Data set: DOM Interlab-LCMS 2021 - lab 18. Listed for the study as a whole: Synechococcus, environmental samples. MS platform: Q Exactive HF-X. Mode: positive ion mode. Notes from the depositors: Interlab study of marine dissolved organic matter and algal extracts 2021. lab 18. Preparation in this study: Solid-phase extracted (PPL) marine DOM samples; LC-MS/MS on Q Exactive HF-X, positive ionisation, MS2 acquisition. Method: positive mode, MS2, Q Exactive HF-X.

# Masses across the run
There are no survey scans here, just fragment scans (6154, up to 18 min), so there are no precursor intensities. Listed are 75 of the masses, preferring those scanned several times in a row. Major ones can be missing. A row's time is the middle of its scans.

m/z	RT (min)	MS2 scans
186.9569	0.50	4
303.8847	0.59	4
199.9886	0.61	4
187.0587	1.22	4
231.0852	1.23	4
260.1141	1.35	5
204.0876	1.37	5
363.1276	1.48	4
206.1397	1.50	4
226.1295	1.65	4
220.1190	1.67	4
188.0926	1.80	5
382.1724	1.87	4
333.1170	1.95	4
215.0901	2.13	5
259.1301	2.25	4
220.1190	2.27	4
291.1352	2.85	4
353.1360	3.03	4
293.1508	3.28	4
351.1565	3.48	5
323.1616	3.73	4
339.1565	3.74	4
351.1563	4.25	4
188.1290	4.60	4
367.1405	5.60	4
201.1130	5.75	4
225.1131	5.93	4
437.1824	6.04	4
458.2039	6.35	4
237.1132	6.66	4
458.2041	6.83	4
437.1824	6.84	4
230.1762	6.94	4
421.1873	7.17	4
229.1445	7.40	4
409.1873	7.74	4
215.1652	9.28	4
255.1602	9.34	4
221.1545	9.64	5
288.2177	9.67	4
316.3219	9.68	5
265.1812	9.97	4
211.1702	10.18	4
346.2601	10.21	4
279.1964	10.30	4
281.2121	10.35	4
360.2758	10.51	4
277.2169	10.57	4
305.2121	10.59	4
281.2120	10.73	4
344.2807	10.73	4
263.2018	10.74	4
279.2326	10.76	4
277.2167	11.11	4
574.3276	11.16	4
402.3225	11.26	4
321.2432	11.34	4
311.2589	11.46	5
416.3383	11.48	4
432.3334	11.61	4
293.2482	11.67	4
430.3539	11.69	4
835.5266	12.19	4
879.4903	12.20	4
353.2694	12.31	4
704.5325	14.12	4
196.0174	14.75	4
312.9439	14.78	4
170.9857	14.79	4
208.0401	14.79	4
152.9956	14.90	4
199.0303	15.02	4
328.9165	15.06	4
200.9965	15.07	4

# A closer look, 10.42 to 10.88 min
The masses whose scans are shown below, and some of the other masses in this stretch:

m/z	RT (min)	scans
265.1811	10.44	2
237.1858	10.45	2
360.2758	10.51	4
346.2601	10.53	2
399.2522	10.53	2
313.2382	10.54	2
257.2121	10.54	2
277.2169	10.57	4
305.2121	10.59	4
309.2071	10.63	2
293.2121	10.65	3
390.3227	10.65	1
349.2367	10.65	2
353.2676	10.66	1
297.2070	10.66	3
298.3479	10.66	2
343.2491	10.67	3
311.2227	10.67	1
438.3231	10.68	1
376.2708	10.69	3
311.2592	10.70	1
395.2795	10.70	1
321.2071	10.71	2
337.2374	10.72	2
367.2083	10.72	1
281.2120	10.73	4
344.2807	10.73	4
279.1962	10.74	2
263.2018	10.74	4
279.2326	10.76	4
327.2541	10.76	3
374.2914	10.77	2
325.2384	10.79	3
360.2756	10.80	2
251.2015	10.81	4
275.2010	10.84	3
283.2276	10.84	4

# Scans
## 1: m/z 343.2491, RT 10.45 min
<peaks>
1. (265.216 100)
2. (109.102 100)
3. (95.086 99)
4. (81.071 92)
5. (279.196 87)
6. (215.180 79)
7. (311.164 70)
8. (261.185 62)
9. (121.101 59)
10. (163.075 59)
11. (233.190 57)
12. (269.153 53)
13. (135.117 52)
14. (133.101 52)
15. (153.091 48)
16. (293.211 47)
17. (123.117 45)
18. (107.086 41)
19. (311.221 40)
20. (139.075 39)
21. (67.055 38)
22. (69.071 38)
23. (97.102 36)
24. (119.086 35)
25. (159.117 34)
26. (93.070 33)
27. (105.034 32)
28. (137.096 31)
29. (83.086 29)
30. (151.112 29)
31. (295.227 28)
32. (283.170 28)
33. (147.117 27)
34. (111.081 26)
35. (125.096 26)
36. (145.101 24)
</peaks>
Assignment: Ion formula C19H35O5+; adduct and structure open. This ion alone may not settle the call.
Fragment ions:
- 67.055 C5H7+
- 69.071 C5H9+
- 81.071 C6H9+
- 83.086 C6H11+
- 93.070 C7H9+
- 95.086 C7H11+
- 97.102 C7H13+
- 105.034 C7H5O+
- 107.086 C8H11+
- 109.102 C8H13+
- 111.081 C7H11O+
- 119.086 C9H11+
- 123.117 C9H15+
- 125.096 C8H13O+
- 133.101 C10H13+
- 135.117 C10H15+
- 137.096 C9H13O+
- 139.075 C8H11O2+
- 145.101 C11H13+
- 147.117 C11H15+
- 151.112 C10H15O+
- 153.091 C9H13O2+
- 159.117 C12H15+
- 163.075 C10H11O2+
- 215.180 C16H23+
- 233.190 C16H25O+
- 261.185 C17H25O2+
- 265.216 C17H29O2+ loss of C2H6O3
- 279.196 C17H27O3+
- 293.211 C18H29O3+
- 295.227 C18H31O3+ loss of CH4O2
- 311.221 C18H31O4+ loss of CH4O

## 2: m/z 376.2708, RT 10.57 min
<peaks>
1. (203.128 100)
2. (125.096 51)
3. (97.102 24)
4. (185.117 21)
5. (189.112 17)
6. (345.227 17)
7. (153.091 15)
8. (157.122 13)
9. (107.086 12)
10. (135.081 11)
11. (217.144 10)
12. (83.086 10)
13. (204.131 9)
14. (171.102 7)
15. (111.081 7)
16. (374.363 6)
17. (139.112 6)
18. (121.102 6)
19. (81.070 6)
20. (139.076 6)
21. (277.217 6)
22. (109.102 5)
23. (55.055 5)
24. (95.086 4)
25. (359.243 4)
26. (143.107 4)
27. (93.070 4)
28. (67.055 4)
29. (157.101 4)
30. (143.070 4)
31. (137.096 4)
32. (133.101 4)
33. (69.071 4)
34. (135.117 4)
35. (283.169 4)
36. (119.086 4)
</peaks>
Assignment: Ion formula C19H38NO6+; adduct and structure open.
Fragment ions:
- 55.055 C4H7+
- 67.055 C5H7+
- 81.070 C6H9+
- 83.086 C6H11+
- 93.070 C7H9+
- 95.086 C7H11+
- 97.102 C7H13+
- 107.086 C8H11+
- 109.102 C8H13+
- 111.081 C7H11O+
- 125.096 C8H13O+
- 135.081 C9H11O+
- 139.076 C8H11O2+
- 139.112 C9H15O+
- 143.070 C7H11O3+
- 143.107 C8H15O2+
- 153.091 C9H13O2+
- 157.101 C12H13+
- 157.122 C9H17O2+
- 171.102 C9H15O3+
- 185.117 C10H17O3+
- 189.112 C9H17O4+
- 203.128 C10H19O4+
- 217.144 C11H21O4+
- 277.217 C18H29O2+
- 345.227 C18H33O6+ loss of CH5N
- 359.243 C19H35O6+ loss of NH3

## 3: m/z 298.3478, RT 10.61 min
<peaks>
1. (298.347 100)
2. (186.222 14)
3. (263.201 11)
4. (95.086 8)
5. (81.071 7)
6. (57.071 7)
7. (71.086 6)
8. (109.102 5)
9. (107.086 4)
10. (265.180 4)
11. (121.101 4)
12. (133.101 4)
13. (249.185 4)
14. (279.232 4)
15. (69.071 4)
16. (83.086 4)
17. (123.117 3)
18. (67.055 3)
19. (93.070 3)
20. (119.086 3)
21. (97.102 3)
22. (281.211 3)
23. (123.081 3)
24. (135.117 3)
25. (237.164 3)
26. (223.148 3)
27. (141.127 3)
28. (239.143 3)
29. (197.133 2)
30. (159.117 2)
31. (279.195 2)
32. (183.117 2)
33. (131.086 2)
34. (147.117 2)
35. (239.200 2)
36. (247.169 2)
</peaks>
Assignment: Tentative composition C20H44N+.

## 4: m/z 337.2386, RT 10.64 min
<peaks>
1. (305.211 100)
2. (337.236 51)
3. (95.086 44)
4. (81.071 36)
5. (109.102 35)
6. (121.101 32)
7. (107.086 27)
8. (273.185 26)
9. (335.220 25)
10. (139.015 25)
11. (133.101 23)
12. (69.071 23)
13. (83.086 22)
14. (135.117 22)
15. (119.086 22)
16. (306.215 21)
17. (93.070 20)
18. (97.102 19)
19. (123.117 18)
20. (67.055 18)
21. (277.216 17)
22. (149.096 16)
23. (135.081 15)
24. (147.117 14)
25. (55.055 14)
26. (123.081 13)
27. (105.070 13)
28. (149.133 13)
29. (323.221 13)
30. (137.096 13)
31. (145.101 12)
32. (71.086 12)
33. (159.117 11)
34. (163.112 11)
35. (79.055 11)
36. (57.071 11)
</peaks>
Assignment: C20H33O4+; most likely C20H32O4 as [M+H]+. No structure assigned.
Ranked candidates for C20H32O4 [M+H]+:
- CCCCCCCCC=C=CC=CCC(C)(C(=O)OC)C(=O)OC 0.06
- methyl 16-methoxy-9-oxooctadeca-10,12,14-trienoate, CCC(C=CC=CC=CC(=O)CCCCCCCC(=O)OC)OC 0.04
- dimethyl (Z)-2-tetradec-9-ynylbut-2-enedioate, CCCCC#CCCCCCCCCC(=CC(=O)OC)C(=O)OC 0.03
- none of these 0.87
Fragment ions:
- 55.055 C4H7+
- 57.071 C4H9+
- 67.055 C5H7+
- 69.071 C5H9+
- 71.086 C5H11+
- 79.055 C6H7+
- 81.071 C6H9+
- 83.086 C6H11+
- 93.070 C7H9+
- 95.086 C7H11+
- 97.102 C7H13+
- 105.070 C8H9+
- 107.086 C8H11+
- 109.102 C8H13+
- 119.086 C9H11+
- 123.081 C8H11O+
- 123.117 C9H15+
- 133.101 C10H13+
- 135.081 C9H11O+
- 135.117 C10H15+
- 137.096 C9H13O+
- 145.101 C11H13+
- 147.117 C11H15+
- 149.096 C10H13O+
- 149.133 C11H17+
- 159.117 C12H15+
- 163.112 C11H15O+
- 273.185 C18H25O2+
- 277.216 C18H29O2+ loss of C2H4O2
- 305.211 C19H29O3+ loss of CH4O
- 323.221 C19H31O4+ loss of CH2
- 337.236 C20H33O4+ precursor

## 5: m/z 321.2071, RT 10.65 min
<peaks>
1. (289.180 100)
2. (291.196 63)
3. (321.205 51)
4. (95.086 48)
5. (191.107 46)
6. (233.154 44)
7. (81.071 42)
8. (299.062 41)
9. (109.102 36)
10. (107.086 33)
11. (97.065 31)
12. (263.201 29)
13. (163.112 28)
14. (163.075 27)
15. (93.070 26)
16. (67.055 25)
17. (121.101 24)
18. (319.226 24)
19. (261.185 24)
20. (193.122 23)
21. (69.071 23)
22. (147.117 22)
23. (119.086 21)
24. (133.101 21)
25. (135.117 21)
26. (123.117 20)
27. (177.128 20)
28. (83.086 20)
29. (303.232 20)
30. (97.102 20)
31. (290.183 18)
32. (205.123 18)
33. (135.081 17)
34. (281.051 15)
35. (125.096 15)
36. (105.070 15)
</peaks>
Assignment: Losses from the precursor: CH2O to 291.196, CH4O to 289.180, C2H4O2 to 261.185. Fragments with one fitting formula: 147.117 C11H15+, 135.117 C10H15+, 133.101 C10H13+, 123.117 C9H15+, 119.086 C9H11+, 109.102 C8H13+, 107.086 C8H11+, 105.070 C8H9+, 97.102 C7H13+, 97.065 C6H9O+, 95.086 C7H11+, 93.070 C7H9+, 83.086 C6H11+, 81.071 C6H9+, 69.071 C5H9+, 67.055 C5H7+. No confident formula. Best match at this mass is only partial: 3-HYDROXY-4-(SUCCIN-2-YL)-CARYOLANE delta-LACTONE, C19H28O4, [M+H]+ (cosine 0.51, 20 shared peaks).

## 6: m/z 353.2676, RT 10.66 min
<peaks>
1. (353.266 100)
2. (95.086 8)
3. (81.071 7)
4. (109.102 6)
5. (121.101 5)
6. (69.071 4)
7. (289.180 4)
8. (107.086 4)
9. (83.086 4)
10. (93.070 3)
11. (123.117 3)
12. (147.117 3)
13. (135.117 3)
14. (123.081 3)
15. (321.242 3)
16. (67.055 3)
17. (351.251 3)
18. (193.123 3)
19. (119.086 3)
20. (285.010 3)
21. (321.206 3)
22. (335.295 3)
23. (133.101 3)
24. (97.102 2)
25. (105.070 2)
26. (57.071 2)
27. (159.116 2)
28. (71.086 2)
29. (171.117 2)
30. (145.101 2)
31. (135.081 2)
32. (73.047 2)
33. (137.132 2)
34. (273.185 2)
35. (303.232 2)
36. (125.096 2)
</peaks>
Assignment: Tentative: MG 18:3 (C21H36O4, [M+H]+).
Fragment ions:
- 57.071 C4H9+
- 67.055 C5H7+
- 69.071 C5H9+
- 81.071 C6H9+
- 83.086 C6H11+
- 93.070 C7H9+
- 95.086 C7H11+
- 97.102 C7H13+
- 105.070 C8H9+
- 107.086 C8H11+
- 109.102 C8H13+
- 119.086 C9H11+
- 123.117 C9H15+
- 133.101 C10H13+
- 135.117 C10H15+
- 137.132 C10H17+
- 145.101 C11H13+
- 147.117 C11H15+
- 159.116 C12H15+
- 353.266 C21H37O4+ precursor

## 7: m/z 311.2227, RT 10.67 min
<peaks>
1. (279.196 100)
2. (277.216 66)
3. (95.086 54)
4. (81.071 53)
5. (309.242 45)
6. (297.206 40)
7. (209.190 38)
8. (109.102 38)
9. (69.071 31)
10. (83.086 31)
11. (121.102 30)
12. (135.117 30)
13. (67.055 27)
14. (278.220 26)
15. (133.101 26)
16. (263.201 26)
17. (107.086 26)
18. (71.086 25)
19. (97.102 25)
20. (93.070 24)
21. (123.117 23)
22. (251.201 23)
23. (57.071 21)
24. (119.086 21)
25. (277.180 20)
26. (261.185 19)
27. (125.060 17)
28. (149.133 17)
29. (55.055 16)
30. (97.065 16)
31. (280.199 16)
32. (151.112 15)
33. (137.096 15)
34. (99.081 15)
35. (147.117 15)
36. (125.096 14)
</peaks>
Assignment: C18H31O4+; most likely C18H30O4 as [M+H]+. No structure assigned.
Fragment ions:
- 55.055 C4H7+
- 57.071 C4H9+
- 67.055 C5H7+
- 69.071 C5H9+
- 71.086 C5H11+
- 81.071 C6H9+
- 83.086 C6H11+
- 93.070 C7H9+
- 95.086 C7H11+
- 97.065 C6H9O+
- 97.102 C7H13+
- 99.081 C6H11O+
- 107.086 C8H11+
- 109.102 C8H13+
- 119.086 C9H11+
- 123.117 C9H15+
- 125.060 C7H9O2+
- 125.096 C8H13O+
- 133.101 C10H13+
- 135.117 C10H15+
- 137.096 C9H13O+
- 147.117 C11H15+
- 149.133 C11H17+
- 151.112 C10H15O+
- 209.190 C14H25O+
- 251.201 C16H27O2+ loss of C2H4O2
- 261.185 C17H25O2+
- 263.201 C17H27O2+ loss of CH4O2
- 277.180 C17H25O3+
- 279.196 C17H27O3+ loss of CH4O
- 297.206 C17H29O4+ loss of CH2

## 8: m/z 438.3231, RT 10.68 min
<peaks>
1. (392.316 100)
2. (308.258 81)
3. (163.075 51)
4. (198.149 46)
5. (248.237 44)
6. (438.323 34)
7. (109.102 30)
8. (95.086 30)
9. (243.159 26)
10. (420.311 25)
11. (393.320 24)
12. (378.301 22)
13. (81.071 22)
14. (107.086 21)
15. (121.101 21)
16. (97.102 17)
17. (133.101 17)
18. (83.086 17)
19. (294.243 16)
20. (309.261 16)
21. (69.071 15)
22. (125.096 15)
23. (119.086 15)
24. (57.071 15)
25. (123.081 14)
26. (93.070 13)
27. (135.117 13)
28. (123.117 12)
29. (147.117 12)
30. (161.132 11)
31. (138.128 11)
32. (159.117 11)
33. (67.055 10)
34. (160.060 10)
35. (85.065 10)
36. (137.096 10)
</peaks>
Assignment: C25H44NO5+; most likely C25H43NO5 as [M+H]+. No structure assigned.
Fragment ions:
- 57.071 C4H9+
- 67.055 C5H7+
- 69.071 C5H9+
- 81.071 C6H9+
- 83.086 C6H11+
- 85.065 C5H9O+
- 93.070 C7H9+
- 95.086 C7H11+
- 97.102 C7H13+
- 107.086 C8H11+
- 109.102 C8H13+
- 119.086 C9H11+
- 123.081 C8H11O+
- 123.117 C9H15+
- 125.096 C8H13O+
- 133.101 C10H13+
- 135.117 C10H15+
- 137.096 C9H13O+
- 138.128 C9H16N+
- 147.117 C11H15+
- 159.117 C12H15+
- 160.060 C6H10NO4+
- 161.132 C12H17+
- 163.075 C10H11O2+
- 198.149 C11H20NO2+
- 243.159 C13H23O4+
- 248.237 C17H30N+
- 294.243 C18H32NO2+
- 308.258 C19H34NO2+
- 378.301 C23H40NO3+ loss of C2H4O2
- 392.316 C24H42NO3+ loss of CH2O2
- 420.311 C25H42NO4+ loss of H2O
- 438.323 C25H44NO5+ precursor

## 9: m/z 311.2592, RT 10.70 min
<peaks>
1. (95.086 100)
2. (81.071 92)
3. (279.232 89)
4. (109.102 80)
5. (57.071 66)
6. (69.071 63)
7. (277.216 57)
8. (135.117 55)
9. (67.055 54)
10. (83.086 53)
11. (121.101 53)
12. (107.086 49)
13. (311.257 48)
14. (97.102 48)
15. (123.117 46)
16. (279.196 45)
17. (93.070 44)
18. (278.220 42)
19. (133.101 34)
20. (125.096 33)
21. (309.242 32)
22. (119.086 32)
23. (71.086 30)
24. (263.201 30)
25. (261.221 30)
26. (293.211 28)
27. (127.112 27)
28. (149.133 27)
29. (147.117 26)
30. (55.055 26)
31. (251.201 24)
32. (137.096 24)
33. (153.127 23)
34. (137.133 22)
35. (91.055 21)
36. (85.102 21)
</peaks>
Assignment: Ion formula C19H35O3+; adduct and structure open.
Fragment ions:
- 55.055 C4H7+
- 57.071 C4H9+
- 67.055 C5H7+
- 69.071 C5H9+
- 71.086 C5H11+
- 81.071 C6H9+
- 83.086 C6H11+
- 85.102 C6H13+
- 91.055 C7H7+
- 93.070 C7H9+
- 95.086 C7H11+
- 97.102 C7H13+
- 107.086 C8H11+
- 109.102 C8H13+
- 119.086 C9H11+
- 123.117 C9H15+
- 125.096 C8H13O+
- 127.112 C8H15O+
- 133.101 C10H13+
- 135.117 C10H15+
- 137.096 C9H13O+
- 137.133 C10H17+
- 147.117 C11H15+
- 149.133 C11H17+
- 153.127 C10H17O+
- 251.201 C16H27O2+ loss of C3H8O
- 261.221 C18H29O+
- 263.201 C17H27O2+
- 277.216 C18H29O2+
- 279.232 C18H31O2+ loss of CH4O
- 311.257 C19H35O3+ precursor

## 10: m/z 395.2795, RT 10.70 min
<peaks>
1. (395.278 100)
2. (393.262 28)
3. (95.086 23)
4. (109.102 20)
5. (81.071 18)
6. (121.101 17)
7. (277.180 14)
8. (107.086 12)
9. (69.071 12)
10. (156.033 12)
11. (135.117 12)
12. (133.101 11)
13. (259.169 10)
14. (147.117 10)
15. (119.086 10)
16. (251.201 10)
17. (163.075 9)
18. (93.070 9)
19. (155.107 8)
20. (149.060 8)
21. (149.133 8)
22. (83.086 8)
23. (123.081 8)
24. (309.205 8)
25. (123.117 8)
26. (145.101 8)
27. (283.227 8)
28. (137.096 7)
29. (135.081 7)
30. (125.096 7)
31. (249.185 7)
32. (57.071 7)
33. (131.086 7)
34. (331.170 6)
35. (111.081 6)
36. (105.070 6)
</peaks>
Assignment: Tentative composition C23H39O5+.
Fragment ions:
- 57.071 C4H9+
- 69.071 C5H9+
- 81.071 C6H9+
- 83.086 C6H11+
- 93.070 C7H9+
- 95.086 C7H11+
- 105.070 C8H9+
- 107.086 C8H11+
- 109.102 C8H13+
- 111.081 C7H11O+
- 119.086 C9H11+
- 123.081 C8H11O+
- 123.117 C9H15+
- 125.096 C8H13O+
- 131.086 C10H11+
- 133.101 C10H13+
- 135.081 C9H11O+
- 135.117 C10H15+
- 137.096 C9H13O+
- 145.101 C11H13+
- 147.117 C11H15+
- 149.060 C9H9O2+
- 149.133 C11H17+
- 155.107 C9H15O2+
- 163.075 C10H11O2+
- 249.185 C16H25O2+
- 251.201 C16H27O2+
- 277.180 C17H25O3+
- 283.227 C17H31O3+
- 309.205 C18H29O4+ loss of C5H10O
- 395.278 C23H39O5+ precursor

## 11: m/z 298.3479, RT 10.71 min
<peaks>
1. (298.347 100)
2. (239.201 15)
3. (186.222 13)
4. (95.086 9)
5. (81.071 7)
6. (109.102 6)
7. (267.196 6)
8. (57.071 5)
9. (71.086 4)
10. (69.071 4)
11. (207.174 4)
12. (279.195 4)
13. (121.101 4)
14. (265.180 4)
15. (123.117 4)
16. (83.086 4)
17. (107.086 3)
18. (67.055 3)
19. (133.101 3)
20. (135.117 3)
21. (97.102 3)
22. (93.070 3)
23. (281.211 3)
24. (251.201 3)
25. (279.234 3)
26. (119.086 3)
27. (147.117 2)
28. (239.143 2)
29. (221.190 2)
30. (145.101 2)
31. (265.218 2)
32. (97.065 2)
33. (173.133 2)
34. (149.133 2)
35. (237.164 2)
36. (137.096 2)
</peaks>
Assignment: Tentative composition C20H44N+.

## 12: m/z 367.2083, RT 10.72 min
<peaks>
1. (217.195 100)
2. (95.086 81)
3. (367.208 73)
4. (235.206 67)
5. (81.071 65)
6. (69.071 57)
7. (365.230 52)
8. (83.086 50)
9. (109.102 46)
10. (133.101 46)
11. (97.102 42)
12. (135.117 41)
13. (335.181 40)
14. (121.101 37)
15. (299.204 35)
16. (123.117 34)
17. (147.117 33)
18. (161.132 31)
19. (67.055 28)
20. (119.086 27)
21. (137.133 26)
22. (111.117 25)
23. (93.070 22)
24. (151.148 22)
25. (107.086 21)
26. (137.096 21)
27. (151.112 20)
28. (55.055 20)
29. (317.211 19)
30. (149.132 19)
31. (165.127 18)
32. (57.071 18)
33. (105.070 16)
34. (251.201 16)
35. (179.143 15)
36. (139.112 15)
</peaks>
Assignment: Losses from the precursor: CH4O to 335.181. Fragments with one fitting formula: 161.132 C12H17+, 151.148 C11H19+, 149.132 C11H17+, 147.117 C11H15+, 137.133 C10H17+, 135.117 C10H15+, 133.101 C10H13+, 123.117 C9H15+, 119.086 C9H11+, 111.117 C8H15+, 109.102 C8H13+, 107.086 C8H11+, 105.070 C8H9+, 97.102 C7H13+, 95.086 C7H11+, 93.070 C7H9+, 83.086 C6H11+, 81.071 C6H9+, 69.071 C5H9+, 67.055 C5H7+, 57.071 C4H9+, 55.055 C4H7+. No confident formula. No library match.

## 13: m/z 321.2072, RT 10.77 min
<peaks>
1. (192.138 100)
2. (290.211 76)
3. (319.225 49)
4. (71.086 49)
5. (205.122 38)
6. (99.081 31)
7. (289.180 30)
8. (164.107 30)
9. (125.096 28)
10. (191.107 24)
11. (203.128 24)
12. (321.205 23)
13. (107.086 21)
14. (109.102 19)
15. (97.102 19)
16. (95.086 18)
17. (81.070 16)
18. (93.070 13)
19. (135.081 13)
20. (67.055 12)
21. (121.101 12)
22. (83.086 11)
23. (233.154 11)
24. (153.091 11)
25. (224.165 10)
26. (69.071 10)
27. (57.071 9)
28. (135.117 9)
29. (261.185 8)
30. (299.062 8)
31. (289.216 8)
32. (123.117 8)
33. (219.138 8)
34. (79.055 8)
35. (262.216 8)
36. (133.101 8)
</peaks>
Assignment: Tentative composition C19H29O4+.
Fragment ions:
- 57.071 C4H9+
- 67.055 C5H7+
- 69.071 C5H9+
- 71.086 C5H11+
- 79.055 C6H7+
- 81.070 C6H9+
- 83.086 C6H11+
- 93.070 C7H9+
- 95.086 C7H11+
- 97.102 C7H13+
- 99.081 C6H11O+
- 107.086 C8H11+
- 109.102 C8H13+
- 123.117 C9H15+
- 125.096 C8H13O+
- 133.101 C10H13+
- 135.081 C9H11O+
- 135.117 C10H15+
- 153.091 C9H13O2+
- 191.107 C12H15O2+
- 203.128 C10H19O4+
- 205.122 C13H17O2+
- 219.138 C14H19O2+
- 233.154 C15H21O2+ loss of C4H8O2
- 261.185 C17H25O2+ loss of C2H4O2
- 289.180 C18H25O3+ loss of CH4O
- 321.205 C19H29O4+ precursor

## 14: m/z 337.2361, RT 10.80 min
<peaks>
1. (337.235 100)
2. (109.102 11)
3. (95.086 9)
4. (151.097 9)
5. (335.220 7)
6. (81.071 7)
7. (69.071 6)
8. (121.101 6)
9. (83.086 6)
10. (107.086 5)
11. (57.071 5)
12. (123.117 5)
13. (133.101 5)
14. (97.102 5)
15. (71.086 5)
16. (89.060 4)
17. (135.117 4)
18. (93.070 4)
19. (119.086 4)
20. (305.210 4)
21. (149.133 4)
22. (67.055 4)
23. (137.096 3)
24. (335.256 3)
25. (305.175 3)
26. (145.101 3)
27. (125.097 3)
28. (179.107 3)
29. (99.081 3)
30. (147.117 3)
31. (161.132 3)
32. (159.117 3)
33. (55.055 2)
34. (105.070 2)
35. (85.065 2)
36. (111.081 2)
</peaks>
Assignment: Tentative composition C18H34NaO4+.
Fragment ions:
- 55.055 C4H7+
- 57.071 C4H9+
- 67.055 C5H7+
- 69.071 C5H9+
- 71.086 C5H11+
- 81.071 C6H9+
- 83.086 C6H11+
- 85.065 C5H9O+
- 93.070 C7H9+
- 95.086 C7H11+
- 97.102 C7H13+
- 99.081 C6H11O+
- 105.070 C8H9+
- 107.086 C8H11+
- 109.102 C8H13+
- 111.081 C7H11O+
- 119.086 C9H11+
- 123.117 C9H15+
- 125.097 C8H13O+
- 133.101 C10H13+
- 135.117 C10H15+
- 137.096 C9H13O+
- 145.101 C11H13+
- 147.117 C11H15+
- 149.133 C11H17+
- 151.097 C6H15O4+
- 159.117 C12H15+
- 161.132 C12H17+
- 179.107 C11H15O2+
- 305.210 C17H30NaO3+ loss of CH4O
- 337.235 C18H34NaO4+ precursor

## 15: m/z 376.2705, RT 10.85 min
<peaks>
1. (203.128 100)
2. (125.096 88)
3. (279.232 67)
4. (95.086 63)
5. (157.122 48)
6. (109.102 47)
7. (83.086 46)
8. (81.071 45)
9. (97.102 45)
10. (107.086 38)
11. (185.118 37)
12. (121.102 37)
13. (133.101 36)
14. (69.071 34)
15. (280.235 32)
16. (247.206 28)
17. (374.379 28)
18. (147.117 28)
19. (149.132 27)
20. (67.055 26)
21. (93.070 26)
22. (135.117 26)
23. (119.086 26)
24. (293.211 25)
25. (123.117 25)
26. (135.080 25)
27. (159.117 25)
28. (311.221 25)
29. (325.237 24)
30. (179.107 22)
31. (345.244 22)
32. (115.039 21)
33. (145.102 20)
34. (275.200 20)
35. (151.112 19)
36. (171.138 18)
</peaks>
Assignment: Tentative composition C19H38NO6+.
Fragment ions:
- 67.055 C5H7+
- 69.071 C5H9+
- 81.071 C6H9+
- 83.086 C6H11+
- 93.070 C7H9+
- 95.086 C7H11+
- 97.102 C7H13+
- 107.086 C8H11+
- 109.102 C8H13+
- 115.039 C5H7O3+
- 119.086 C9H11+
- 123.117 C9H15+
- 125.096 C8H13O+
- 133.101 C10H13+
- 135.080 C9H11O+
- 135.117 C10H15+
- 145.102 C11H13+
- 147.117 C11H15+
- 149.132 C11H17+
- 151.112 C10H15O+
- 157.122 C9H17O2+
- 159.117 C12H15+
- 171.138 C10H19O2+
- 179.107 C11H15O2+
- 185.118 C10H17O3+
- 203.128 C10H19O4+
- 247.206 C17H27O+
- 275.200 C18H27O2+
- 279.232 C18H31O2+
- 293.211 C18H29O3+

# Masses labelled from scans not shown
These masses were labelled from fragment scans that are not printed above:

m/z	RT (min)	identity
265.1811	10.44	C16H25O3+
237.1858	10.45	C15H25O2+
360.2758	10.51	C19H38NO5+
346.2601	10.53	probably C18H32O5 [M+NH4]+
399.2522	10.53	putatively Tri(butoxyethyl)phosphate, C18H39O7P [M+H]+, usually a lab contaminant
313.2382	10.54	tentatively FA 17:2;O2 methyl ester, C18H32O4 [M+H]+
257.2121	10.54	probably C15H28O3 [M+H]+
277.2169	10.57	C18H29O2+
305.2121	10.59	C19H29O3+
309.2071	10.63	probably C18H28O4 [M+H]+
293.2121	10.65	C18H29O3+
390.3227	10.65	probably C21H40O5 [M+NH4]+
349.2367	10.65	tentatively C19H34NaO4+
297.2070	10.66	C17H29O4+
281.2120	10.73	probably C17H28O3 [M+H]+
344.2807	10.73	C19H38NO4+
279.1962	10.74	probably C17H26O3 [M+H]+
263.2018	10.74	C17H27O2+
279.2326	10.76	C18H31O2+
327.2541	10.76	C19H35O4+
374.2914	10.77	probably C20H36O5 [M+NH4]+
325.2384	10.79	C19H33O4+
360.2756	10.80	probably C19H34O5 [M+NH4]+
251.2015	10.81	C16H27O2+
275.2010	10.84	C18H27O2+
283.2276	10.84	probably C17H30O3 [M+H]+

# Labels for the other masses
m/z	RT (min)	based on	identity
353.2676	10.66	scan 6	tentatively MG 18:3 or an isomer, C21H36O4 [M+H]+
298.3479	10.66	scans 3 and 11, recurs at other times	tentatively C20H44N+ (perhaps background, or a peak's tail)
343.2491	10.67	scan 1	probably C19H35O5+
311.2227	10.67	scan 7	probably C18H30O4 [M+H]+
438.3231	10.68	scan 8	probably C25H43NO5 [M+H]+
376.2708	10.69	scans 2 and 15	C19H38NO6+
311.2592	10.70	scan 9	C19H35O3+
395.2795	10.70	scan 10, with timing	tentatively C23H39O5+, though it may just be [M+Na]+ of the molecule that gives 390.3227 (C21H40O5)
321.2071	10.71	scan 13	tentatively C19H29O4+
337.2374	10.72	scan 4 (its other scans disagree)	probably C20H32O4 [M+H]+
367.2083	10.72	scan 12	unlabelled